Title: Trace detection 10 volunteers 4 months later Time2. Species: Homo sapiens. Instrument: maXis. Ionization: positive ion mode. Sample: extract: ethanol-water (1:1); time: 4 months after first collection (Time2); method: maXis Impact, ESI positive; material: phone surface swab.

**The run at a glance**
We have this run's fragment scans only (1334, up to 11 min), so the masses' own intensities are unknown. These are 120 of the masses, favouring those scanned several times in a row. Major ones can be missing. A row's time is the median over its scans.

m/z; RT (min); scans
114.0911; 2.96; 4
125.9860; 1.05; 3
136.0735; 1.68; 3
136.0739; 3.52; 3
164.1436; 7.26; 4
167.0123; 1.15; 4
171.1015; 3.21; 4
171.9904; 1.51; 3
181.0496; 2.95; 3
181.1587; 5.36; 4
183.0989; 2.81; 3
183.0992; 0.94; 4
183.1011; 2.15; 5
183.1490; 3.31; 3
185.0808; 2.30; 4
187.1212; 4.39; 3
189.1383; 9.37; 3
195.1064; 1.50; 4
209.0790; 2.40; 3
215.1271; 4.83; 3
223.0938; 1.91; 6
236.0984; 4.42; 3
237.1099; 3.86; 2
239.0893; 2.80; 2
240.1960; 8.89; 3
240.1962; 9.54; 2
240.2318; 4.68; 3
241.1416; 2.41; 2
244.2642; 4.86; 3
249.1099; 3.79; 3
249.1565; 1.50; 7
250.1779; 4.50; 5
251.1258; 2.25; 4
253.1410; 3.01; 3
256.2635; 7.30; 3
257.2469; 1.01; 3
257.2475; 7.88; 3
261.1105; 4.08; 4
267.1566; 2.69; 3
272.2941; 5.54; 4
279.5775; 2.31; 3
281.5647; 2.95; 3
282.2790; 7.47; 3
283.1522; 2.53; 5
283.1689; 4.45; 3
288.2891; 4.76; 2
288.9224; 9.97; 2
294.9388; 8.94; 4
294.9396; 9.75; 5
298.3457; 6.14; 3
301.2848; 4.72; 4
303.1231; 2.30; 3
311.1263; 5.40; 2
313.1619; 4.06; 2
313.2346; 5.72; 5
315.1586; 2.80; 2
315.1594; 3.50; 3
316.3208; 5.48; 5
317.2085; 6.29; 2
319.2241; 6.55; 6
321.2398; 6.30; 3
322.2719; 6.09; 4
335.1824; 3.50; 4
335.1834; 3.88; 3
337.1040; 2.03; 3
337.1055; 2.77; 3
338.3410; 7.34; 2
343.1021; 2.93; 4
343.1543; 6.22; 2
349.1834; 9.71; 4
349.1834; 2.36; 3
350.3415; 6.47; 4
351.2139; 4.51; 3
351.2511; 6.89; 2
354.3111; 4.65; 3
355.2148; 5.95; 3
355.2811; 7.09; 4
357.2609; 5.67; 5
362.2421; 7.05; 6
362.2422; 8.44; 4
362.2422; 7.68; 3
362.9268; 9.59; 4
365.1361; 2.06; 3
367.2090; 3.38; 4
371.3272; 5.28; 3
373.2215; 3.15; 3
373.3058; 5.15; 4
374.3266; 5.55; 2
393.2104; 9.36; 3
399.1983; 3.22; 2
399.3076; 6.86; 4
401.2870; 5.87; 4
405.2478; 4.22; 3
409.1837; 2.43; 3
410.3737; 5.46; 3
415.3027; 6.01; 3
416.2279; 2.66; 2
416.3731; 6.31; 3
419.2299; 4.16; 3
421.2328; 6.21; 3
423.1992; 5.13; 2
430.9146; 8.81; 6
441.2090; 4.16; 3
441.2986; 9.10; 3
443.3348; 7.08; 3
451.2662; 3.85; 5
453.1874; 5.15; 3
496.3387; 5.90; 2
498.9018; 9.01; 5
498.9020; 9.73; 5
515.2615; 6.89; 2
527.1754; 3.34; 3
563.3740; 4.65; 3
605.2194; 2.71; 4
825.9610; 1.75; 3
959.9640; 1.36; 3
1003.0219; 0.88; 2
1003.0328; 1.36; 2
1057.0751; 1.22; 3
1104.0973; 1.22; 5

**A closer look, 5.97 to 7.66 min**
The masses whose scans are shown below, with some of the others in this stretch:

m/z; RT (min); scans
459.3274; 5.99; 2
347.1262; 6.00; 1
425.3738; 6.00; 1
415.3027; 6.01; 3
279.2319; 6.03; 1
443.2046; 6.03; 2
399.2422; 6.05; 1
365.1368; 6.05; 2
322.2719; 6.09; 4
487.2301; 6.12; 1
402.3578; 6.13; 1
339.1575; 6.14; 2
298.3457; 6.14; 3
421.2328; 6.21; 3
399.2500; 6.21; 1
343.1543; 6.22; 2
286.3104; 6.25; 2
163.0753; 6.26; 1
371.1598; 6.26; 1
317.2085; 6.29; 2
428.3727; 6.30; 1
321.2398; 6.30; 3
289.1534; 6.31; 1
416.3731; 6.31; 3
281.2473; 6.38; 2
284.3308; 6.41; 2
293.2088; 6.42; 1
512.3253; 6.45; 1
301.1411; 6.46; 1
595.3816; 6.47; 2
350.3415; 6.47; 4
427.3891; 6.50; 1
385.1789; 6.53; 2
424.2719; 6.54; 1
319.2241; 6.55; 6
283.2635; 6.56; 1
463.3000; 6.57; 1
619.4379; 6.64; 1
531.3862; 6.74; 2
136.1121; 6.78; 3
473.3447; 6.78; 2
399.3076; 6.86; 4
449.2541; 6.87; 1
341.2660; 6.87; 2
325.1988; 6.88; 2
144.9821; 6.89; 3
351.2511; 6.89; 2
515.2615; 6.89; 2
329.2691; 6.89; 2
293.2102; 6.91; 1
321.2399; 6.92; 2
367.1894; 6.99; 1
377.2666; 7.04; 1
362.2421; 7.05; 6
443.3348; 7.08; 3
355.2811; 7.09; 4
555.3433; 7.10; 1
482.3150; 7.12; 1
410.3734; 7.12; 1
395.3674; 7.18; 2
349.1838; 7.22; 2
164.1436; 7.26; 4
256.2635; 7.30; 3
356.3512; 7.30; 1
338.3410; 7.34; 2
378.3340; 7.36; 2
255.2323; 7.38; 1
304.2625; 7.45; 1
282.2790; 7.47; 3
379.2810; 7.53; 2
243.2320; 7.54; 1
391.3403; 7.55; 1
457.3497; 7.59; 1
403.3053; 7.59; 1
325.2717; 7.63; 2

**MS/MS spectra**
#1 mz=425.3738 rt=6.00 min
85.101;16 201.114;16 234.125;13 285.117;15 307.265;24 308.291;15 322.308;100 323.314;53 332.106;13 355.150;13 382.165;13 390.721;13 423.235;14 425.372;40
Ion formula probably C25H49N2O3+. Confidence 0.60.
Fragment ions: m/z 85.101 C6H13+; m/z 307.265 C20H35O2+ (loss of C5H14N2O); m/z 308.291 C20H38NO+ (loss of C5H11NO2); m/z 322.308 C21H40NO+ (loss of C4H9NO2); m/z 425.372 C25H49N2O3+ (precursor)

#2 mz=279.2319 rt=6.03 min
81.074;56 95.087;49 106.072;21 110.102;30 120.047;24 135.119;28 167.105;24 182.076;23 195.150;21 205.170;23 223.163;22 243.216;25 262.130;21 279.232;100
Ion formula probably C18H31O2+. Much of the strong signal is not assigned to this ion.

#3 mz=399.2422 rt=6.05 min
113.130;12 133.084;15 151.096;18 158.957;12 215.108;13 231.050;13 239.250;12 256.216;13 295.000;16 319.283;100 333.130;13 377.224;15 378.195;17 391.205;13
Tentatively 2-[2-(2-dodecoxyethoxy)ethoxy]ethyl hydrogen sulfate, CCCCCCCCCCCCOCCOCCOCCOS(=O)(=O)O or a related isomer (C18H38O7S, [M+H]+).

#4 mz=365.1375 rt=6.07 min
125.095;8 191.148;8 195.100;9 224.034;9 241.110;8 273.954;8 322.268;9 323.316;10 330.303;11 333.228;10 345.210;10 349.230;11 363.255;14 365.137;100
Ion formula probably C20H22NaO5+. Another ion of the same compound would help confirm this.

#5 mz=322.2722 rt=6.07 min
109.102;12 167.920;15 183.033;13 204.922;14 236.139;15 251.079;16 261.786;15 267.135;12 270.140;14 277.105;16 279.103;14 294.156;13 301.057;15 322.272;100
Ion formula probably C18H37NNaO2+. Another ion of the same compound would help confirm this. Much of the strong signal is not assigned to this ion.

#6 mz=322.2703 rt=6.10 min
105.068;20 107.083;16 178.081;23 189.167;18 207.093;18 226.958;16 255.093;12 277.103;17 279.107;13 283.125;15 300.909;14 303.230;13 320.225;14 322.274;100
Ion formula C18H37NNaO2+; adduct and structure open. Another ion of the same compound would help confirm this. Much of the strong signal is not assigned to this ion.

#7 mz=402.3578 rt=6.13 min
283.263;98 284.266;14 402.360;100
Ion formula probably C23H48NO4+. Confidence 0.56.
Fragment ions: m/z 283.263 C18H35O2+ (loss of C5H13NO2); m/z 402.360 C23H48NO4+ (precursor)

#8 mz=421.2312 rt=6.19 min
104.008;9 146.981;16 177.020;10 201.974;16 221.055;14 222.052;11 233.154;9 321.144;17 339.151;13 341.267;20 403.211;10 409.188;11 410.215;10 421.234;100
Tentatively Tri(butoxyethyl)phosphate, CCCCOCCOP(=O)(OCCOCCCC)OCCOCCCC (C18H39O7P, [M+Na]+).

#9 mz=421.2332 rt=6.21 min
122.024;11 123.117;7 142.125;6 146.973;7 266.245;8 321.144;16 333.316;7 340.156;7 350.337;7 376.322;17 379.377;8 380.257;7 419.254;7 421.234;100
Ion formula C18H39NaO7P+; adduct and structure open. A better scan would help confirm this.

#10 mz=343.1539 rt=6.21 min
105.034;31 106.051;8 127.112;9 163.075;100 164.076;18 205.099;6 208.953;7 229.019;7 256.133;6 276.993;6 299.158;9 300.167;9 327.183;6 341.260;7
Tentatively Di(propylene glycol) dibenzoate, CC(COCC(C)OC(=O)c1ccccc1)OC(=O)c1ccccc1 or a related isomer (C20H22O5, [M+H]+). A better scan would help confirm this. Confidence 0.65.
Fragment ions: m/z 105.034 C7H5O+; m/z 127.112 C8H15O+; m/z 163.075 C10H11O2+ (loss of C10H12O3); m/z 205.099 C16H13+ (loss of C4H10O5)
Chance of each structure for C20H22O5 [M+H]+: Di(propylene glycol) dibenzoate, CC(COCC(C)OC(=O)c1ccccc1)OC(=O)c1ccccc1: 42%; 2-(2-benzoyloxypropoxy)propyl benzoate, CC(COC(=O)c1ccccc1)OCC(C)OC(=O)c1ccccc1: 7%; 3-(3-benzoyloxypropoxy)propyl benzoate, O=C(OCCCOCCCOC(=O)c1ccccc1)c1ccccc1: 6%; something else: 45%

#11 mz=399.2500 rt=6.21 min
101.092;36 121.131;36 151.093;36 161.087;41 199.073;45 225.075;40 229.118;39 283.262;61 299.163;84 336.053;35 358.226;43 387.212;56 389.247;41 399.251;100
Elutes with scan 8, and the two masses fit one molecule, C18H39O7P, as [M+Na]+ there and [M+H]+ here. That would make the ion C18H40O7P+.

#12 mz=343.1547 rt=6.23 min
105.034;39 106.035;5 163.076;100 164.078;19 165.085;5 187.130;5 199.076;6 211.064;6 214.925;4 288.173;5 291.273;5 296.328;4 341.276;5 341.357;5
Tentatively Di(propylene glycol) dibenzoate, CC(COCC(C)OC(=O)c1ccccc1)OC(=O)c1ccccc1 or a related isomer (C20H22O5, [M+H]+). A better scan would help confirm this. Confidence 0.65.
Fragment ions: m/z 105.034 C7H5O+; m/z 163.076 C10H11O2+ (loss of C10H12O3); m/z 199.076 C13H11O2+ (loss of C7H12O3)
Chance of each structure for C20H22O5 [M+H]+: Di(propylene glycol) dibenzoate, CC(COCC(C)OC(=O)c1ccccc1)OC(=O)c1ccccc1: 44%; 2-(2-benzoyloxypropoxy)propyl benzoate, CC(COC(=O)c1ccccc1)OCC(C)OC(=O)c1ccccc1: 7%; 3-(3-benzoyloxypropoxy)propyl benzoate, O=C(OCCCOCCCOC(=O)c1ccccc1)c1ccccc1: 6%; something else: 43%

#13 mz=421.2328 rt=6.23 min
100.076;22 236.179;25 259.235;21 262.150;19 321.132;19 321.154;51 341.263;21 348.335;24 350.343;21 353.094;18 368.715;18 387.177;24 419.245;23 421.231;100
Ion formula probably C18H39NaO7P+. A better scan would help confirm this. Much of the strong signal is not assigned to this ion.

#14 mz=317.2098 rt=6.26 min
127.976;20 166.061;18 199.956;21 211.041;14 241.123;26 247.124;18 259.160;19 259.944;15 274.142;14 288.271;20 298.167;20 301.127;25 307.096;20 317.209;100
Ion formula probably C18H30NaO3+. Another ion of the same compound would help confirm this. Much of the strong signal is not assigned to this ion.

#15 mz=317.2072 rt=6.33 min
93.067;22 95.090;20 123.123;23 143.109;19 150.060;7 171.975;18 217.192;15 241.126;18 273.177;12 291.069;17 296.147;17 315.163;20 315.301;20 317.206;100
Ion formula probably C18H30NaO3+. Another ion of the same compound would help confirm this.

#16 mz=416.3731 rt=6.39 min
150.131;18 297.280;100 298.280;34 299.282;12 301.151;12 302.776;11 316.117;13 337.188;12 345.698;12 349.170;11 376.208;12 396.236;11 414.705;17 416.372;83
Ion formula probably C24H50NO4+. A better scan would help confirm this.

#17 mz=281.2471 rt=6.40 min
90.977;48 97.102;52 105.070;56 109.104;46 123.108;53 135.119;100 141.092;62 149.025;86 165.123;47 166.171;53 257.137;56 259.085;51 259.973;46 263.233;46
Ion formula probably C18H33O2+. Much of the strong signal is not assigned to this ion.

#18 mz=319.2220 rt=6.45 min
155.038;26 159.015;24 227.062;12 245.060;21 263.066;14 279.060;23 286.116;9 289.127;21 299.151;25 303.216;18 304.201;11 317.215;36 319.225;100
Ion formula C18H32NaO3+; adduct and structure open. Another ion of the same compound would help confirm this. Much of the strong signal is not assigned to this ion.

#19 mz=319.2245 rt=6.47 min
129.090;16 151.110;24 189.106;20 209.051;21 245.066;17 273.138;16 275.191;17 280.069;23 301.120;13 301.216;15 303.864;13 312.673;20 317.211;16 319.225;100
Ion formula probably C18H32NaO3+. Another ion of the same compound would help confirm this.

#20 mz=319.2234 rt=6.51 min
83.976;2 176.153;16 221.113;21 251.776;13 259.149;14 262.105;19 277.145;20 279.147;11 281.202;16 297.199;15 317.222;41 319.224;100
Ion formula probably C18H32NaO3+. Another ion of the same compound would help confirm this.

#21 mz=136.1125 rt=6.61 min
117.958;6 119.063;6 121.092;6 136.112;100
Ion formula probably C9H14N+.

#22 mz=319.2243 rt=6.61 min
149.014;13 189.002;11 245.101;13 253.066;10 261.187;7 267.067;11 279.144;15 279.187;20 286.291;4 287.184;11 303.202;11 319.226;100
Ion formula probably C18H32NaO3+. Another ion of the same compound would help confirm this.

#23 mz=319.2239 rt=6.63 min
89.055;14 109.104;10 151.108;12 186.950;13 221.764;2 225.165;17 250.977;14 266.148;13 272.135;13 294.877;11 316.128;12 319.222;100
Ion formula C18H32NaO3+; adduct and structure open. Another ion of the same compound would help confirm this.

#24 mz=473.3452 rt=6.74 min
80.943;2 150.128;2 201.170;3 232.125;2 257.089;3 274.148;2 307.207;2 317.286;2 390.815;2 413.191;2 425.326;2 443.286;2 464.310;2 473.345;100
Ion formula probably C24H50NaO7+. Another ion of the same compound would help confirm this.

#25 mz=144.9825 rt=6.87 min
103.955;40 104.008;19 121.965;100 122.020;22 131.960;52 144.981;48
Reads as iron adduct ion (FeC3H7NO2+). A better scan would help confirm this. Confidence 0.94.

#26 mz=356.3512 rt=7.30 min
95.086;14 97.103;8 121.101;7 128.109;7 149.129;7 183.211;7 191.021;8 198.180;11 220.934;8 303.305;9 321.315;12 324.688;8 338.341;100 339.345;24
Ion formula C22H46NO2+; adduct and structure open. Confidence 0.97.
Fragment ions: m/z 95.086 C7H11+; m/z 97.103 C7H13+; m/z 121.101 C9H13+; m/z 128.109 C7H14NO+; m/z 183.211 C13H27+ (loss of C9H19NO2); m/z 303.305 C22H39+ (loss of 2 H2O + NH3); m/z 321.315 C22H41O+ (loss of H2O + NH3); m/z 338.341 C22H44NO+ (loss of H2O)

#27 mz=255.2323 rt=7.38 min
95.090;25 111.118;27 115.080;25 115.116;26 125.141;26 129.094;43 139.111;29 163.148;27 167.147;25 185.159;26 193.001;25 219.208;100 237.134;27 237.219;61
Ion formula C16H31O2+; adduct and structure open. Much of the strong signal is not assigned to this ion.

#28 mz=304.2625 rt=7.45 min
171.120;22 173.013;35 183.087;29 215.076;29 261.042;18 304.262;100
Ion formula probably C18H35NNaO+. Another ion of the same compound would help confirm this.

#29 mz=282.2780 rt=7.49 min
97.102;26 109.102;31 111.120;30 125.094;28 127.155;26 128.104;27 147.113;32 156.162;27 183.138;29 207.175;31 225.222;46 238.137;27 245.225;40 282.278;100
Ion formula probably C18H36NO+. A better scan would help confirm this. Much of the strong signal is not assigned to this ion.

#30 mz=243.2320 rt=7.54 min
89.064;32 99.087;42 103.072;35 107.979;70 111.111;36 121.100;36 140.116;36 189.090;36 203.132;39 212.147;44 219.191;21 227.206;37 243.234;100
Ion formula probably C15H31O2+. Much of the strong signal is not assigned to this ion.

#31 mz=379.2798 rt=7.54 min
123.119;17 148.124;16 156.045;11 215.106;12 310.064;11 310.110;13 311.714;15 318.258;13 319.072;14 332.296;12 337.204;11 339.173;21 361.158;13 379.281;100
Ion formula C21H40NaO4+; adduct and structure open. Another ion of the same compound would help confirm this.

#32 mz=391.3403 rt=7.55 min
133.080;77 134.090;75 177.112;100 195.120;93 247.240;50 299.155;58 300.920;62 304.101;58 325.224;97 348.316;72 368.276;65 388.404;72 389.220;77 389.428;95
Ion formula probably C22H47O5+. A better scan would help confirm this. Much of the strong signal is not assigned to this ion.

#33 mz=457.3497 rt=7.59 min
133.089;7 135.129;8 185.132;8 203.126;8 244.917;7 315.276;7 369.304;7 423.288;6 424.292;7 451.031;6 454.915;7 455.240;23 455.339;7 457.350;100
Ion formula probably C24H50NaO6+. Another ion of the same compound would help confirm this.

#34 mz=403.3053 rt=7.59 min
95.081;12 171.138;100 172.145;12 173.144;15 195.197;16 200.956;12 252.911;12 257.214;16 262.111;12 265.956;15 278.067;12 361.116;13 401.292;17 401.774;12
Ion formula probably C22H43O6+. Much of the strong signal is not assigned to this ion.

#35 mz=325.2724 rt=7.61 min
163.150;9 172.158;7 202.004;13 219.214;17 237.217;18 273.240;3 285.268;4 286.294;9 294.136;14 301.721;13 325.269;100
Ion formula C18H38NaO3+; adduct and structure open. Another ion of the same compound would help confirm this.

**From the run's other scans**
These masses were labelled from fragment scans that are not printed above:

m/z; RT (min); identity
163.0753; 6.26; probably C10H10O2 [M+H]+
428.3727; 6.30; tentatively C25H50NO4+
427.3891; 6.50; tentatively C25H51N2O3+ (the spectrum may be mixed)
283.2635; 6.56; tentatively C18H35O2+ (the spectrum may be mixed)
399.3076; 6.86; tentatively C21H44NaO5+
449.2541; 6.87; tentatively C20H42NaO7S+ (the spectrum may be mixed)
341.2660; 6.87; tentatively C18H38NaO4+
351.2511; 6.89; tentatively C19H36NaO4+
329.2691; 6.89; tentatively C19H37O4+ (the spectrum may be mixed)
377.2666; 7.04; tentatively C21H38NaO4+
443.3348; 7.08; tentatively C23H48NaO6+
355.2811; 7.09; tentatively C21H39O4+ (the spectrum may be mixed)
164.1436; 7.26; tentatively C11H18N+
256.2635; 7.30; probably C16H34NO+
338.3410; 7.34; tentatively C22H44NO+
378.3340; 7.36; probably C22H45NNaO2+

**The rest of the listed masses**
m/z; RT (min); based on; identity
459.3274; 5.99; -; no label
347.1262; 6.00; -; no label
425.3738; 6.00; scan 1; tentatively C25H49N2O3+
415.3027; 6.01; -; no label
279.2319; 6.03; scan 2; tentatively C18H31O2+ (the spectrum may be mixed)
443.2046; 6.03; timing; probably [M+2Na-H]+ of the molecule that gives 399.2422 (C18H38O7S), usually a lab contaminant
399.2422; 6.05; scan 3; tentatively 2-[2-(2-dodecoxyethoxy)ethoxy]ethyl hydrogen sulfate or an isomer, C18H38O7S [M+H]+, usually a lab contaminant
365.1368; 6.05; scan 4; tentatively C20H22NaO5+
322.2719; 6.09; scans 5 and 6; tentatively C18H37NNaO2+ (the spectrum may be mixed)
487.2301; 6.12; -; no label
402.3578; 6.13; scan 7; tentatively C23H48NO4+
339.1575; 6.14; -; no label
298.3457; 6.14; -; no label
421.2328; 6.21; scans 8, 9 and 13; tentatively Tri(butoxyethyl)phosphate, C18H39O7P [M+Na]+, usually a lab contaminant
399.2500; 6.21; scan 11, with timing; probably [M+H]+ of the molecule that gives 421.2328 (tentatively Tri(butoxyethyl)phosphate), usually a lab contaminant
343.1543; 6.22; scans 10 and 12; tentatively Di(propylene glycol) dibenzoate or an isomer, C20H22O5 [M+H]+, usually a lab contaminant
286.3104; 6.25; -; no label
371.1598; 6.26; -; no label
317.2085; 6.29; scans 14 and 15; tentatively C18H30NaO3+ (the spectrum may be mixed)
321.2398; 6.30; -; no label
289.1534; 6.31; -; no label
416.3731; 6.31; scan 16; tentatively C24H50NO4+
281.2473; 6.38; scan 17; tentatively C18H33O2+ (the spectrum may be mixed)
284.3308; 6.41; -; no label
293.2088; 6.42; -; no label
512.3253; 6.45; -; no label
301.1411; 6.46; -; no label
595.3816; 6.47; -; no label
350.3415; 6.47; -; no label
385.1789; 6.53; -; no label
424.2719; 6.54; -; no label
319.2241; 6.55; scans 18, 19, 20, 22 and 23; probably C18H32NaO3+ (the spectrum may be mixed)
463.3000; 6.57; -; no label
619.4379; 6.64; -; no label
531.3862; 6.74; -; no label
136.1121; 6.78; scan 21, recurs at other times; tentatively C9H14N+ (perhaps background, or a peak's tail)
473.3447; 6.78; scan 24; tentatively C24H50NaO7+
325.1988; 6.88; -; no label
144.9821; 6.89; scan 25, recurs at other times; probably an iron adduct ion (perhaps background, or a peak's tail)
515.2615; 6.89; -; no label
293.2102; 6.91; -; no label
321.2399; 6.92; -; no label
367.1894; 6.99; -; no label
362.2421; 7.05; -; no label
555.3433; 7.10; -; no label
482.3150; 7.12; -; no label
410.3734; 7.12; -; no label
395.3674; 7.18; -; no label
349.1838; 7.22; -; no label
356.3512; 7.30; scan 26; C22H46NO2+
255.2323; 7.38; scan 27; probably C16H31O2+ (the spectrum may be mixed)
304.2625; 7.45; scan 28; tentatively C18H35NNaO+
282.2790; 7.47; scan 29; tentatively C18H36NO+ (the spectrum may be mixed)
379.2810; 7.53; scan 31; probably C21H40NaO4+
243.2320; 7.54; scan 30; tentatively C15H31O2+ (the spectrum may be mixed)
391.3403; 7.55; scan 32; tentatively C22H47O5+ (the spectrum may be mixed)
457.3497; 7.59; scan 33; tentatively C24H50NaO6+
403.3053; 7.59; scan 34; tentatively C22H43O6+ (the spectrum may be mixed)
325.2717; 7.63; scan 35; probably C18H38NaO3+

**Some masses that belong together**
- At 6.05 min, 2 masses probably come from one molecule, tentatively 2-[2-(2-dodecoxyethoxy)ethoxy]ethyl hydrogen sulfate or an isomer (C18H38O7S), usually a lab contaminant: 399.2422 [M+H]+ and 443.2046 [M+2Na-H]+.
- At 6.21 min, 2 masses probably come from one molecule, tentatively Tri(butoxyethyl)phosphate (C18H39O7P), usually a lab contaminant: 421.2328 [M+Na]+ and 399.2500 [M+H]+.